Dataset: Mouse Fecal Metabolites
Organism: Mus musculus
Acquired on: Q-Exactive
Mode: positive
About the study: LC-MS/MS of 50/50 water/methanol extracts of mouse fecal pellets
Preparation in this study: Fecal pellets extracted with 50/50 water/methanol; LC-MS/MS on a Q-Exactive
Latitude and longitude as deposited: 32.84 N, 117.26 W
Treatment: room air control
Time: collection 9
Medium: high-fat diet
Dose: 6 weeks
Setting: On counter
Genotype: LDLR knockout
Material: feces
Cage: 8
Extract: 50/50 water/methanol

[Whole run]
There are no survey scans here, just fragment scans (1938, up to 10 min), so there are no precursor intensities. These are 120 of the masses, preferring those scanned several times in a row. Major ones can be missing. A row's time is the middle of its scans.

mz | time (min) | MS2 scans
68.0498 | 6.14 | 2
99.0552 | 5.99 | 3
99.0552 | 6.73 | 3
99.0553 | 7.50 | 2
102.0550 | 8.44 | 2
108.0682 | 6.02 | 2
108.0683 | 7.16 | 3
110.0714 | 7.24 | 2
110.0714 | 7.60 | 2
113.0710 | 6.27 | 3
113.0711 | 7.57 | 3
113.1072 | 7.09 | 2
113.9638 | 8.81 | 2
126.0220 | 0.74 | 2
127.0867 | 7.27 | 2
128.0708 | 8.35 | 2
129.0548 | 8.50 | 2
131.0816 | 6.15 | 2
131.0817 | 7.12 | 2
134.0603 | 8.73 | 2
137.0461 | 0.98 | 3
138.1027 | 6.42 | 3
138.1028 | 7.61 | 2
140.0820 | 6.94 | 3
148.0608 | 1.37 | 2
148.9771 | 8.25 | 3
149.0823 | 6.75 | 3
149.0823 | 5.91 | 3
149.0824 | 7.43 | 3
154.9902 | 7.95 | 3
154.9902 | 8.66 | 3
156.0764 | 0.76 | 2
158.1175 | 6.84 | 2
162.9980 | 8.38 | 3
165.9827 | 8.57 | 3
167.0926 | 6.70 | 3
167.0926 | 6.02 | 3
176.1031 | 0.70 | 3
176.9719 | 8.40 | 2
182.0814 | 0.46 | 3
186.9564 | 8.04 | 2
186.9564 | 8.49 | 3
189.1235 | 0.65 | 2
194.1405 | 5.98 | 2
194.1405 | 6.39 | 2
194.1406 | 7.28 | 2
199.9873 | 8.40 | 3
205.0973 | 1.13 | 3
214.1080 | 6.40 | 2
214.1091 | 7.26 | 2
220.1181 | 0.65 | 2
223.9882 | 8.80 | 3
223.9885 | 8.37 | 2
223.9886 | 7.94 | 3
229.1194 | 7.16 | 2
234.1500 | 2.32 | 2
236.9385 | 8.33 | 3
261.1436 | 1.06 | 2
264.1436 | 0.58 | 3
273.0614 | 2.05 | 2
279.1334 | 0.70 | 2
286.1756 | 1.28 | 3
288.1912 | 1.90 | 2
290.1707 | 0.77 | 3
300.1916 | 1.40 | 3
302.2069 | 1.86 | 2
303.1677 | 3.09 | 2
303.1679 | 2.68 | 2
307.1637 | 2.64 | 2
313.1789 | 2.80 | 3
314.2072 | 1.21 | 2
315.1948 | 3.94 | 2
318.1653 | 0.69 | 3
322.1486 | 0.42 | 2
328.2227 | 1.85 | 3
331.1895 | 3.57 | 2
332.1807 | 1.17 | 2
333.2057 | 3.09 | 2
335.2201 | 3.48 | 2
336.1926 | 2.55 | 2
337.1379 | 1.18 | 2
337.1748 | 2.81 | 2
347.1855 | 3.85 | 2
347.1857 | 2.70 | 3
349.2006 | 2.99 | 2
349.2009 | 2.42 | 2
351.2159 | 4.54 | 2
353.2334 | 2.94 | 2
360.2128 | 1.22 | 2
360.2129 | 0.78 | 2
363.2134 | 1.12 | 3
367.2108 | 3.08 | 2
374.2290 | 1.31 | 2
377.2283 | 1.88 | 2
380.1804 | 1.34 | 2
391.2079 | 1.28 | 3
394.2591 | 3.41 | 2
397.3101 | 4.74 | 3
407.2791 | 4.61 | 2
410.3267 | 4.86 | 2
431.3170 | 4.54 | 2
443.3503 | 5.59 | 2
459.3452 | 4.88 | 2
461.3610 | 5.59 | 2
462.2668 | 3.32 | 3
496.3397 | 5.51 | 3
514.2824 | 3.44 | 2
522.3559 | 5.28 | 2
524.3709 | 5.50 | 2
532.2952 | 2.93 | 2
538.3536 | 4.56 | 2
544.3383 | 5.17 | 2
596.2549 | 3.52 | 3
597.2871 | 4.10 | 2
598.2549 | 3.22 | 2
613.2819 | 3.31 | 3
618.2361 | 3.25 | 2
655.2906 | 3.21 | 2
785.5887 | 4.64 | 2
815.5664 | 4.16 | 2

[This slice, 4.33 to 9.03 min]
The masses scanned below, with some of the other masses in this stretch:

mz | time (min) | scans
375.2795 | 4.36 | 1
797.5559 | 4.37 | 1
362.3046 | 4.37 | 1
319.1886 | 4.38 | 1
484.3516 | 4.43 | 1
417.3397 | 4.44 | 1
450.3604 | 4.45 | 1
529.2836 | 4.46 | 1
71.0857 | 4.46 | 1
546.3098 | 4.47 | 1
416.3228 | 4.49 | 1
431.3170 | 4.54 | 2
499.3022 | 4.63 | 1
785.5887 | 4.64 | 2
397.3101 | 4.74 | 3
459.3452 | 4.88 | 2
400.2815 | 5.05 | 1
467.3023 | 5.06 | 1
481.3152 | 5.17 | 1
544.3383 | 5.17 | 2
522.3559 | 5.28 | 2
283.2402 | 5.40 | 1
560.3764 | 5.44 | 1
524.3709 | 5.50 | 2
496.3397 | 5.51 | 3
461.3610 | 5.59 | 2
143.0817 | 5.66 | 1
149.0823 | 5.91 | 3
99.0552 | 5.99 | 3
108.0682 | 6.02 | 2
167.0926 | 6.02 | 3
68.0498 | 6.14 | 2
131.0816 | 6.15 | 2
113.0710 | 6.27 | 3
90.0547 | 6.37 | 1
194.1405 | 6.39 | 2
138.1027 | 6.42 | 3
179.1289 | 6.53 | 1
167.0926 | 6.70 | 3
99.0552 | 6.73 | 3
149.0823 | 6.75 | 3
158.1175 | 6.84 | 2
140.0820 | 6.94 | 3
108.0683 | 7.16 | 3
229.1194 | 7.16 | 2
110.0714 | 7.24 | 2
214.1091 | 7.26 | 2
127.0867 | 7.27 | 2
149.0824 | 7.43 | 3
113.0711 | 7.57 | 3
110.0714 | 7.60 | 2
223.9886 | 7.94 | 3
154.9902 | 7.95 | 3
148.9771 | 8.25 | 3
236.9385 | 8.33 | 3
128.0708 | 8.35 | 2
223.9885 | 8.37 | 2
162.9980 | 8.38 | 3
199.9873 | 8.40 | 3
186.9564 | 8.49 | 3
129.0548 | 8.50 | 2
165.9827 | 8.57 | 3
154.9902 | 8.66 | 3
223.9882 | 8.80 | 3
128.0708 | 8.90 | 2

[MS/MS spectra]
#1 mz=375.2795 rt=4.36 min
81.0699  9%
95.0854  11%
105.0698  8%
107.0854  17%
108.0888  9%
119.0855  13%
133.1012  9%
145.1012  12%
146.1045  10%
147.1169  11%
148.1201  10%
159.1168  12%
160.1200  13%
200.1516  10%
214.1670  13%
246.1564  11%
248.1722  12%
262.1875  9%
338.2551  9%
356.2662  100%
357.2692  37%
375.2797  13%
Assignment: Small ions: 159.1168 C12H15+, 147.1169 C11H15+, 145.1012 C11H13+, 133.1012 C10H13+, 119.0855 C9H11+, 107.0854 C8H11+, 105.0698 C8H9+, 95.0854 C7H11+, 81.0699 C6H9+.

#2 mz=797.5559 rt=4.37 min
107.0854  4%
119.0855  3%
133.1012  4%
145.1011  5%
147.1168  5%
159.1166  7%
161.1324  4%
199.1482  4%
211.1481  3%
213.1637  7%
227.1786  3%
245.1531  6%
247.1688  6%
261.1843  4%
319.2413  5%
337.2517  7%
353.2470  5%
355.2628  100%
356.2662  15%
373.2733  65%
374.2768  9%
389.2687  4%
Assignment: Small ions: 159.1166 C12H15+, 147.1168 C11H15+.

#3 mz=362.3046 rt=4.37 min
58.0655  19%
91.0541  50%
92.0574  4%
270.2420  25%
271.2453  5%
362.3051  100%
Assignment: [M]+ of C23H40NO2; probably C[N+](C)(CCCCCCCCCCCCCC(=O)O)Cc1ccccc1 or a near isomer. Confidence 0.77. Likely class: Benzene and substituted derivatives.
Annotated peaks:
58.0655 C3H8N+
91.0541 C7H7+
270.2420 C16H32NO2+ (C7H8 lost)
362.3051 C23H40NO2+ (precursor)

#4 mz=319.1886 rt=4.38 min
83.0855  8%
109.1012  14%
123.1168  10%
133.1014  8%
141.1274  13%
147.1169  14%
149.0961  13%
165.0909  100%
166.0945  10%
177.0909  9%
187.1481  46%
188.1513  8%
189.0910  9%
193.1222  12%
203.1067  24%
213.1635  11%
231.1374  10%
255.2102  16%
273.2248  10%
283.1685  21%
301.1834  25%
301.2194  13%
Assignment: Likely formula C19H26O4 ([M+H]+, ion C19H27O4+). This scan alone may not settle the call. Confidence 0.80.
Annotated peaks:
83.0855 C6H11+
109.1012 C8H13+
123.1168 C9H15+ (C10H12O4 lost)
133.1014 C10H13+ (C9H14O4 lost)
141.1274 C9H17O+ (C10H10O3 lost)
147.1169 C11H15+ (C8H12O4 lost)
149.0961 C10H13O+ (C9H14O3 lost)
165.0909 C10H13O2+ (C9H14O2 lost)
177.0909 C11H13O2+ (C8H14O2 lost)
187.1481 C14H19+ (C5H8O4 lost)
189.0910 C12H13O2+ (C7H14O2 lost)
193.1222 C12H17O2+ (C7H10O2 lost)
203.1067 C13H15O2+ (C6H12O2 lost)
213.1635 C16H21+ (C3H6O4 lost)
231.1374 C15H19O2+ (C4H8O2 lost)
283.1685 C19H23O2+ (2 H2O lost)

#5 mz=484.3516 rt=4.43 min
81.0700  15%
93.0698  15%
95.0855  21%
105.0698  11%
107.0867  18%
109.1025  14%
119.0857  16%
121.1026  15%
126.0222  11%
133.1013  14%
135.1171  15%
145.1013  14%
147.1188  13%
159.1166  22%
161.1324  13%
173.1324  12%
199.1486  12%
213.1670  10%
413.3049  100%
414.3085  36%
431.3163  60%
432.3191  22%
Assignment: Small ions: 173.1324 C13H17+, 161.1324 C12H17+, 159.1166 C12H15+, 145.1013 C11H13+, 135.1171 C10H15+, 133.1013 C10H13+, 119.0857 C9H11+, 105.0698 C8H9+, 95.0855 C7H11+, 93.0698 C7H9+, 81.0700 C6H9+.

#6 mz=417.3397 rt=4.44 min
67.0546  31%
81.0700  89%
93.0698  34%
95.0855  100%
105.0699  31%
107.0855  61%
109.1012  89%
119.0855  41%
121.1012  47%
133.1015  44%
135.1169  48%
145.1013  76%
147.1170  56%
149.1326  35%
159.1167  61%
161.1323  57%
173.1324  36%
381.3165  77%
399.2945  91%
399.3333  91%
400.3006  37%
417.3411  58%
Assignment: Small ions: 173.1324 C13H17+, 161.1323 C12H17+, 159.1167 C12H15+, 149.1326 C11H17+, 147.1170 C11H15+, 145.1013 C11H13+, 135.1169 C10H15+, 133.1015 C10H13+, 121.1012 C9H13+, 119.0855 C9H11+, 109.1012 C8H13+, 107.0855 C8H11+, 105.0699 C8H9+, 95.0855 C7H11+, 93.0698 C7H9+, 81.0700 C6H9+, 67.0546 C5H7+.

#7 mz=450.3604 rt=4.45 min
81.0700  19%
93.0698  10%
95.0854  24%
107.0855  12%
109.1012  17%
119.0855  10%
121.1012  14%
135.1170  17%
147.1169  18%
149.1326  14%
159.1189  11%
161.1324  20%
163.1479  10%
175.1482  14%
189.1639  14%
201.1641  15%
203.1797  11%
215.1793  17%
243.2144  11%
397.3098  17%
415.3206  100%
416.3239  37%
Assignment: Likely formula C27H44O4 ([M+NH4]+, ion C27H48NO4+). Confidence 0.81. Likely class: Steroids and steroid derivatives.
Annotated peaks:
81.0700 C6H9+
93.0698 C7H9+
95.0854 C7H11+
107.0855 C8H11+
109.1012 C8H13+
119.0855 C9H11+
121.1012 C9H13+
135.1170 C10H15+
147.1169 C11H15+
149.1326 C11H17+
161.1324 C12H17+
163.1479 C12H19+
175.1482 C13H19+
189.1639 C14H21+
201.1641 C15H21+
203.1797 C15H23+
215.1793 C16H23+
397.3098 C27H41O2+ (2 H2O + NH3 lost)
415.3206 C27H43O3+ (H2O + NH3 lost)

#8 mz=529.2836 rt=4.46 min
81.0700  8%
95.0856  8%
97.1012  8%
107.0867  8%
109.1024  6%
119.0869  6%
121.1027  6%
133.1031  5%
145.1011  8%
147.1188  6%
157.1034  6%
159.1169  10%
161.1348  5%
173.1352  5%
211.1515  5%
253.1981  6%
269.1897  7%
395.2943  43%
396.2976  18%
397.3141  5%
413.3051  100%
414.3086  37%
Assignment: Composition C27H45O8S+; not identified further. Another ion of the same compound would help confirm this.

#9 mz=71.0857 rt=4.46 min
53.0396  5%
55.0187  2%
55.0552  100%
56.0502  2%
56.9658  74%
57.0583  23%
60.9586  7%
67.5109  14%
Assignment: Composition C5H11+; not identified further.

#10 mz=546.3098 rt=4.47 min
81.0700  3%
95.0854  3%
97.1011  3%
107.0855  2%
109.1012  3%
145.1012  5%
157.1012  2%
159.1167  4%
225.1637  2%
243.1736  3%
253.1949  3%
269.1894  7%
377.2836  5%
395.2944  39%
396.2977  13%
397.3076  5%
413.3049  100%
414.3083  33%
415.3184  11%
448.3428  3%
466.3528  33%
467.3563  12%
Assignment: Ion formula probably C27H48NO8S+. This scan alone may not settle the call.

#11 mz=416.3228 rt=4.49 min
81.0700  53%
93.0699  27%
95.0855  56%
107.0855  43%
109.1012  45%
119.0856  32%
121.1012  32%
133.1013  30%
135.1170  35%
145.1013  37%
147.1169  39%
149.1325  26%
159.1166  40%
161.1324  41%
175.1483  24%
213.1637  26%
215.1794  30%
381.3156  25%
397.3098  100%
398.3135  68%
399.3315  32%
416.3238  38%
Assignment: Likely formula C27H46O5 ([M+H-2H2O]+, ion C27H43O3+). Confidence 0.82. Likely class: Steroids and steroid derivatives. What was isolated is the M+1 isotope of that ion.

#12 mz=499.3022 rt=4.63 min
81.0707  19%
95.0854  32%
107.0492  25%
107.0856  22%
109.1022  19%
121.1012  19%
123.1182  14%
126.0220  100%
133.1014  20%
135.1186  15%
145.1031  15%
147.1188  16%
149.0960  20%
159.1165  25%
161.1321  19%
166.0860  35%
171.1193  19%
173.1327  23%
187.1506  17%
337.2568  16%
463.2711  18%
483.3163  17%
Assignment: Composition C28H44NaO6+; not identified further. Another ion of the same compound would help confirm this. Some main peaks are unassigned, so the spectrum may be mixed.

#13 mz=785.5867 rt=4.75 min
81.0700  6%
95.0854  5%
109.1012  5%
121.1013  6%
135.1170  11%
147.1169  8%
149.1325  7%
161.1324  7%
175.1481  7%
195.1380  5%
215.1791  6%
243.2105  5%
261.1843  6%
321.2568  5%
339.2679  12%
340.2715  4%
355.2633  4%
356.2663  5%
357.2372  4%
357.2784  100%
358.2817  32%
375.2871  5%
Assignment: Ion formula probably C48H81O8+. This scan alone may not settle the call. Confidence 0.82.
Annotated peaks:
81.0700 C6H9+
95.0854 C7H11+
109.1012 C8H13+
121.1013 C9H13+
135.1170 C10H15+
147.1169 C11H15+
149.1325 C11H17+
161.1324 C12H17+
175.1481 C13H19+
195.1380 C12H19O2+
215.1791 C16H23+
243.2105 C18H27+
261.1843 C17H25O2+
321.2568 C24H33+
339.2679 C24H35O+
355.2633 C24H35O2+
357.2784 C24H37O2+
375.2871 C24H39O3+

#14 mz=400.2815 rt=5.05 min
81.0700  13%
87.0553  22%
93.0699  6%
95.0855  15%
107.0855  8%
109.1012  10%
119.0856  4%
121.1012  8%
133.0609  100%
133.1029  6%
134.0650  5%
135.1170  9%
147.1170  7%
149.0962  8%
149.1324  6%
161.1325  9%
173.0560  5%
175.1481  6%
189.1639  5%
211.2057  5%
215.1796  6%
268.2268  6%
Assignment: Tentatively CCCCCCCCCCCCCC(=O)NCC(=O)NC(CC(N)=O)C(=O)O or a related isomer (C20H37N3O5, [M+H]+). Confidence 0.62. Likely class: Carboxylic acids and derivatives.
Annotated peaks:
81.0700 C6H9+
87.0553 C3H7N2O+
93.0699 C7H9+
95.0855 C7H11+
107.0855 C8H11+
109.1012 C8H13+
119.0856 C9H11+
121.1012 C9H13+
133.0609 C4H9N2O3+
135.1170 C10H15+
147.1170 C11H15+
149.0962 C10H13O+
149.1324 C11H17+
161.1325 C12H17+
173.0560 C6H9N2O4+
175.1481 C13H19+
189.1639 C14H21+
211.2057 C14H27O+ (C6H11N3O4 lost)
215.1796 C16H23+
268.2268 C16H30NO2+ (C4H8N2O3 lost)

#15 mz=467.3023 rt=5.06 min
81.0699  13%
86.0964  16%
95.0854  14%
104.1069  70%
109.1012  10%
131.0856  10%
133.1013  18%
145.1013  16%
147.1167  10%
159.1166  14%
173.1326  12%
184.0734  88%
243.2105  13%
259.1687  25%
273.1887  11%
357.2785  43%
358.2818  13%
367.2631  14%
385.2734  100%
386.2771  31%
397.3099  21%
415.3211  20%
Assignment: Small ions: 173.1326 C13H17+, 159.1166 C12H15+, 147.1167 C11H15+, 145.1013 C11H13+, 133.1013 C10H13+, 131.0856 C10H11+, 109.1012 C8H13+, 104.1069 C5H14NO+, 95.0854 C7H11+, 86.0964 C5H12N+, 81.0699 C6H9+.

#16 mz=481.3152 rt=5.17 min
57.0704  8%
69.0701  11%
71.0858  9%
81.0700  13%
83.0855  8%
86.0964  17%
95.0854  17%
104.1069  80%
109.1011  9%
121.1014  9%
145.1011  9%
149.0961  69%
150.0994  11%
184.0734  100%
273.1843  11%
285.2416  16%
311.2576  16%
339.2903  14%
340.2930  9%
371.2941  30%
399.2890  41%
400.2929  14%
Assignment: Small ions: 145.1011 C11H13+, 121.1014 C9H13+, 109.1011 C8H13+, 104.1069 C5H14NO+, 95.0854 C7H11+, 86.0964 C5H12N+, 83.0855 C6H11+, 81.0700 C6H9+, 71.0858 C5H11+, 69.0701 C5H9+, 57.0704 C4H9+.

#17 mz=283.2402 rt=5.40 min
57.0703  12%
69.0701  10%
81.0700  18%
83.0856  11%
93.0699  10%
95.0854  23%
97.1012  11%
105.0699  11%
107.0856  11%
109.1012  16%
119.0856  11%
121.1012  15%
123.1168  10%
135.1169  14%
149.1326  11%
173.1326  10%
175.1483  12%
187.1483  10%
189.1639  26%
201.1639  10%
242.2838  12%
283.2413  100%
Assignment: Ion formula probably C21H31+. Another ion of the same compound would help confirm this. Confidence 0.85.
Annotated peaks:
57.0703 C4H9+
69.0701 C5H9+
81.0700 C6H9+
83.0856 C6H11+
93.0699 C7H9+ (C14H22 lost)
95.0854 C7H11+ (C14H20 lost)
97.1012 C7H13+ (C14H18 lost)
105.0699 C8H9+ (C13H22 lost)
107.0856 C8H11+ (C13H20 lost)
109.1012 C8H13+ (C13H18 lost)
119.0856 C9H11+ (C12H20 lost)
121.1012 C9H13+ (C12H18 lost)
123.1168 C9H15+ (C12H16 lost)
135.1169 C10H15+ (C11H16 lost)
149.1326 C11H17+ (C10H14 lost)
173.1326 C13H17+ (C8H14 lost)
175.1483 C13H19+ (C8H12 lost)
187.1483 C14H19+ (C7H12 lost)
189.1639 C14H21+ (C7H10 lost)
201.1639 C15H21+ (C6H10 lost)
283.2413 C21H31+ (precursor)

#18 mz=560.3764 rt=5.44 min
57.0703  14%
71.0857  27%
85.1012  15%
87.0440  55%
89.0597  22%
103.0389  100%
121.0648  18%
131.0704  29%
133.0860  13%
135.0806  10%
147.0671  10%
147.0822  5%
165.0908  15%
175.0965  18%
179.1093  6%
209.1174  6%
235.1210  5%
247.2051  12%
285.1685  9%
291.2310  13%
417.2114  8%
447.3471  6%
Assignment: Tentatively CCCCCCCCCc1ccc(OCCOCCOCCOCCOCCOCCOCC(=O)O)cc1 or a related isomer (C29H50O9, [M+NH4]+). Confidence 0.52.
Structure candidates for C29H50O9 [M+NH4]+, most likely first:
CCCCCCCCCc1ccc(OCCOCCOCCOCCOCCOCCOCC(=O)O)cc1 (0.36)
CCC(C)CCC(CC)c1ccc(OCCOCCOCCOCCOCCOCCOCC(=O)O)cc1 (0.08)
other (0.56)
Annotated peaks:
57.0703 C4H9+
71.0857 C5H11+
85.1012 C6H13+
87.0440 C4H7O2+
89.0597 C4H9O2+
103.0389 C4H7O3+
121.0648 C8H9O+
131.0704 C6H11O3+
133.0860 C6H13O3+
135.0806 C9H11O+
165.0908 C10H13O2+
175.0965 C8H15O4+
209.1174 C12H17O3+
247.2051 C17H27O+
285.1685 C15H25O5+
291.2310 C19H31O2+
417.2114 C20H33O9+ (C9H21N lost)
447.3471 C28H47O4+

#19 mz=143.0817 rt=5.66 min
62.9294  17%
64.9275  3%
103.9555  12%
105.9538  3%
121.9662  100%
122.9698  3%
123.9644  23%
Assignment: Ion formula probably C6H11N2O2+. Some main peaks are unassigned, so the spectrum may be mixed.

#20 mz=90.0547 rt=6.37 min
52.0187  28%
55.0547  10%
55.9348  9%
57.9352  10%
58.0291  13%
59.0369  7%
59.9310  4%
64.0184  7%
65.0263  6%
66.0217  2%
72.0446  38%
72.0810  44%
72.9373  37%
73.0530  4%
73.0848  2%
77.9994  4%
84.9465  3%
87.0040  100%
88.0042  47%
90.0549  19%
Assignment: Likely formula C3H7NO2 ([M+H]+, ion C3H8NO2+). Some main peaks are unassigned, so the spectrum may be mixed.

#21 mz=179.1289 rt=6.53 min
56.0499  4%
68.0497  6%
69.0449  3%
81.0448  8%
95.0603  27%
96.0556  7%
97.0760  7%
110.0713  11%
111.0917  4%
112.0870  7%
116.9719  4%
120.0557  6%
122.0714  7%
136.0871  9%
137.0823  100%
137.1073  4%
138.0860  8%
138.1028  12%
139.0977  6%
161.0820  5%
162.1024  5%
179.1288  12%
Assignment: Likely formula C9H14N4 ([M+H]+, ion C9H15N4+). Confidence 0.71.
Annotated peaks:
68.0497 C4H6N+ (C5H9N3 lost)
81.0448 C4H5N2+ (C5H10N2 lost)
95.0603 C5H7N2+ (C4H8N2 lost)
96.0556 C4H6N3+ (C5H9N lost)
97.0760 C5H9N2+ (C4H6N2 lost)
110.0713 C5H8N3+ (C4H7N lost)
111.0917 C6H11N2+ (C3H4N2 lost)
112.0870 C5H10N3+ (C4H5N lost)
120.0557 C6H6N3+ (C3H9N lost)
122.0714 C6H8N3+ (C3H7N lost)
136.0871 C7H10N3+ (C2H5N lost)
137.0823 C6H9N4+ (C3H6 lost)
138.1028 C7H12N3+ (C2H3N lost)
139.0977 C6H11N4+ (C3H4 lost)
162.1024 C9H12N3+ (NH3 lost)
179.1288 C9H15N4+ (precursor)

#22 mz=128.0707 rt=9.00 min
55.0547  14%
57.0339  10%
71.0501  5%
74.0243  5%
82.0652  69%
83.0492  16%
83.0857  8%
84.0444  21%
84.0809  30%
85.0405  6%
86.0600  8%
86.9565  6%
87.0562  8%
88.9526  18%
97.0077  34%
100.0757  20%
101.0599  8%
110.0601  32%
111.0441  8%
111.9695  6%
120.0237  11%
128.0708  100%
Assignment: Likely formula C6H9NO2 ([M+H]+, ion C6H10NO2+). Confidence 0.81.
Structure candidates for C6H11NO3 [M+H-H2O]+, most likely first:
Allysine, NC(CCCC=O)C(=O)O (0.10)
5-oxo-norleucine, CC(=O)CCC(N)C(=O)O (0.05)
other (0.85)
Annotated peaks:
55.0547 C4H7+ (C2H3NO2 lost)
57.0339 C3H5O+ (C3H5NO lost)
71.0501 C4H7O+ (C2H3NO lost)
74.0243 C2H4NO2+ (C4H6 lost)
82.0652 C5H8N+ (CH2O2 lost)
83.0492 C5H7O+ (CH3NO lost)
84.0444 C4H6NO+ (C2H4O lost)
84.0809 C5H10N+ (CO2 lost)
86.0600 C4H8NO+ (C2H2O lost)
100.0757 C5H10NO+ (CO lost)
101.0599 C5H9O2+ (HCN lost)
110.0601 C6H8NO+ (H2O lost)
111.0441 C6H7O2+ (NH3 lost)
128.0708 C6H10NO2+ (precursor)

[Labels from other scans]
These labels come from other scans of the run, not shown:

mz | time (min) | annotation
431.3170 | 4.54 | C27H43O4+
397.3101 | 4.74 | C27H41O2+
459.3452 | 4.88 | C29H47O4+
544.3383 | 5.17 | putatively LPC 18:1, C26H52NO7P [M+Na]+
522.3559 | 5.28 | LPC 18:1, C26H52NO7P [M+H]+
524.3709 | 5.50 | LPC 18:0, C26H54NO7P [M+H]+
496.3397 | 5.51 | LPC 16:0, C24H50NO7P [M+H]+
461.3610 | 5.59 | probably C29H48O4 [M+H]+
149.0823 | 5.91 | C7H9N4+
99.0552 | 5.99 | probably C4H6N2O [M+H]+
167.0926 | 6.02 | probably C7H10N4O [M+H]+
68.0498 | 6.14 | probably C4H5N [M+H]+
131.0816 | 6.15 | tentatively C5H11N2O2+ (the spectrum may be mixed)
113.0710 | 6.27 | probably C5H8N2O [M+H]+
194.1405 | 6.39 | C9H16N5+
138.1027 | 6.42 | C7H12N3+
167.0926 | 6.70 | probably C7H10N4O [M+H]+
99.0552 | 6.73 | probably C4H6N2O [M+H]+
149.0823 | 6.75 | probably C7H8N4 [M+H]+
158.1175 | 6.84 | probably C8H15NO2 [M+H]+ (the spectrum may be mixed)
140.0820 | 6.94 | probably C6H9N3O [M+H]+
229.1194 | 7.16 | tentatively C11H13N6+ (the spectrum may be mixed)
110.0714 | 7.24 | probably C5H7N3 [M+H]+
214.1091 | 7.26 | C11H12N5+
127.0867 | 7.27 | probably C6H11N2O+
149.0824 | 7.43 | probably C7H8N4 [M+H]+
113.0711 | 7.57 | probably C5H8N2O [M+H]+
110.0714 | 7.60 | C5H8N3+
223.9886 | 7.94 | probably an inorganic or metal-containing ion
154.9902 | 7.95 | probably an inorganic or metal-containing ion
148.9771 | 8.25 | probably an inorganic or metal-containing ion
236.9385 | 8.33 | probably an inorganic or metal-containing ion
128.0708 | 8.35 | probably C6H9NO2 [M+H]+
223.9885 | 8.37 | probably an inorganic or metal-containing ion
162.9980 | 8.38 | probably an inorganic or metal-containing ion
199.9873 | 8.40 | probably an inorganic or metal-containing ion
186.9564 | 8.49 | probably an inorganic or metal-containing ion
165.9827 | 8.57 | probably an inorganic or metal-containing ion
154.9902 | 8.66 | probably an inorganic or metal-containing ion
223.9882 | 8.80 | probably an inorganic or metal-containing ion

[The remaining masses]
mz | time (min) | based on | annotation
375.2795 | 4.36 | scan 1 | unknown
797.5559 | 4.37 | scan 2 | unknown
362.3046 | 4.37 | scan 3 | likely C[N+](C)(CCCCCCCCCCCCCC(=O)O)Cc1ccccc1 or an isomer, C23H40NO2 [M]+
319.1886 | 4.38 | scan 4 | probably C19H26O4 [M+H]+
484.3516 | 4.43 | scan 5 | unknown
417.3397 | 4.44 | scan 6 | unknown
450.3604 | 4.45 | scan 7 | probably C27H44O4 [M+NH4]+
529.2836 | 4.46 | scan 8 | probably C27H45O8S+
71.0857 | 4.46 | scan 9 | probably C5H11+
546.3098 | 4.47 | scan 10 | tentatively C27H48NO8S+
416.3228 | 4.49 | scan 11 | perhaps an isotope peak of C27H43O3+
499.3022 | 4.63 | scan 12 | probably C28H44NaO6+ (the spectrum may be mixed)
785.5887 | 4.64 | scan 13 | tentatively C48H81O8+
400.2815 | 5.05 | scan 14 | tentatively CCCCCCCCCCCCCC(=O)NCC(=O)NC(CC(N)=O)C(=O)O or an isomer, C20H37N3O5 [M+H]+
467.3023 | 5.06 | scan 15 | unknown
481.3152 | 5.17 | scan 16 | unknown
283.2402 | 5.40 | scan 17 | tentatively C21H31+
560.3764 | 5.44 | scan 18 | tentatively CCCCCCCCCc1ccc(OCCOCCOCCOCCOCCOCCOCC(=O)O)cc1 or an isomer, C29H50O9 [M+NH4]+, usually a lab contaminant
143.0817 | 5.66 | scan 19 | tentatively C6H11N2O2+ (the spectrum may be mixed)
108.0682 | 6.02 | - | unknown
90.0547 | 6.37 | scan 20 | probably C3H7NO2 [M+H]+ (the spectrum may be mixed)
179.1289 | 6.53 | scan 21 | probably C9H14N4 [M+H]+
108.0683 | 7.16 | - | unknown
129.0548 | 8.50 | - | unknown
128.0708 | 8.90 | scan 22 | probably C6H9NO2 [M+H]+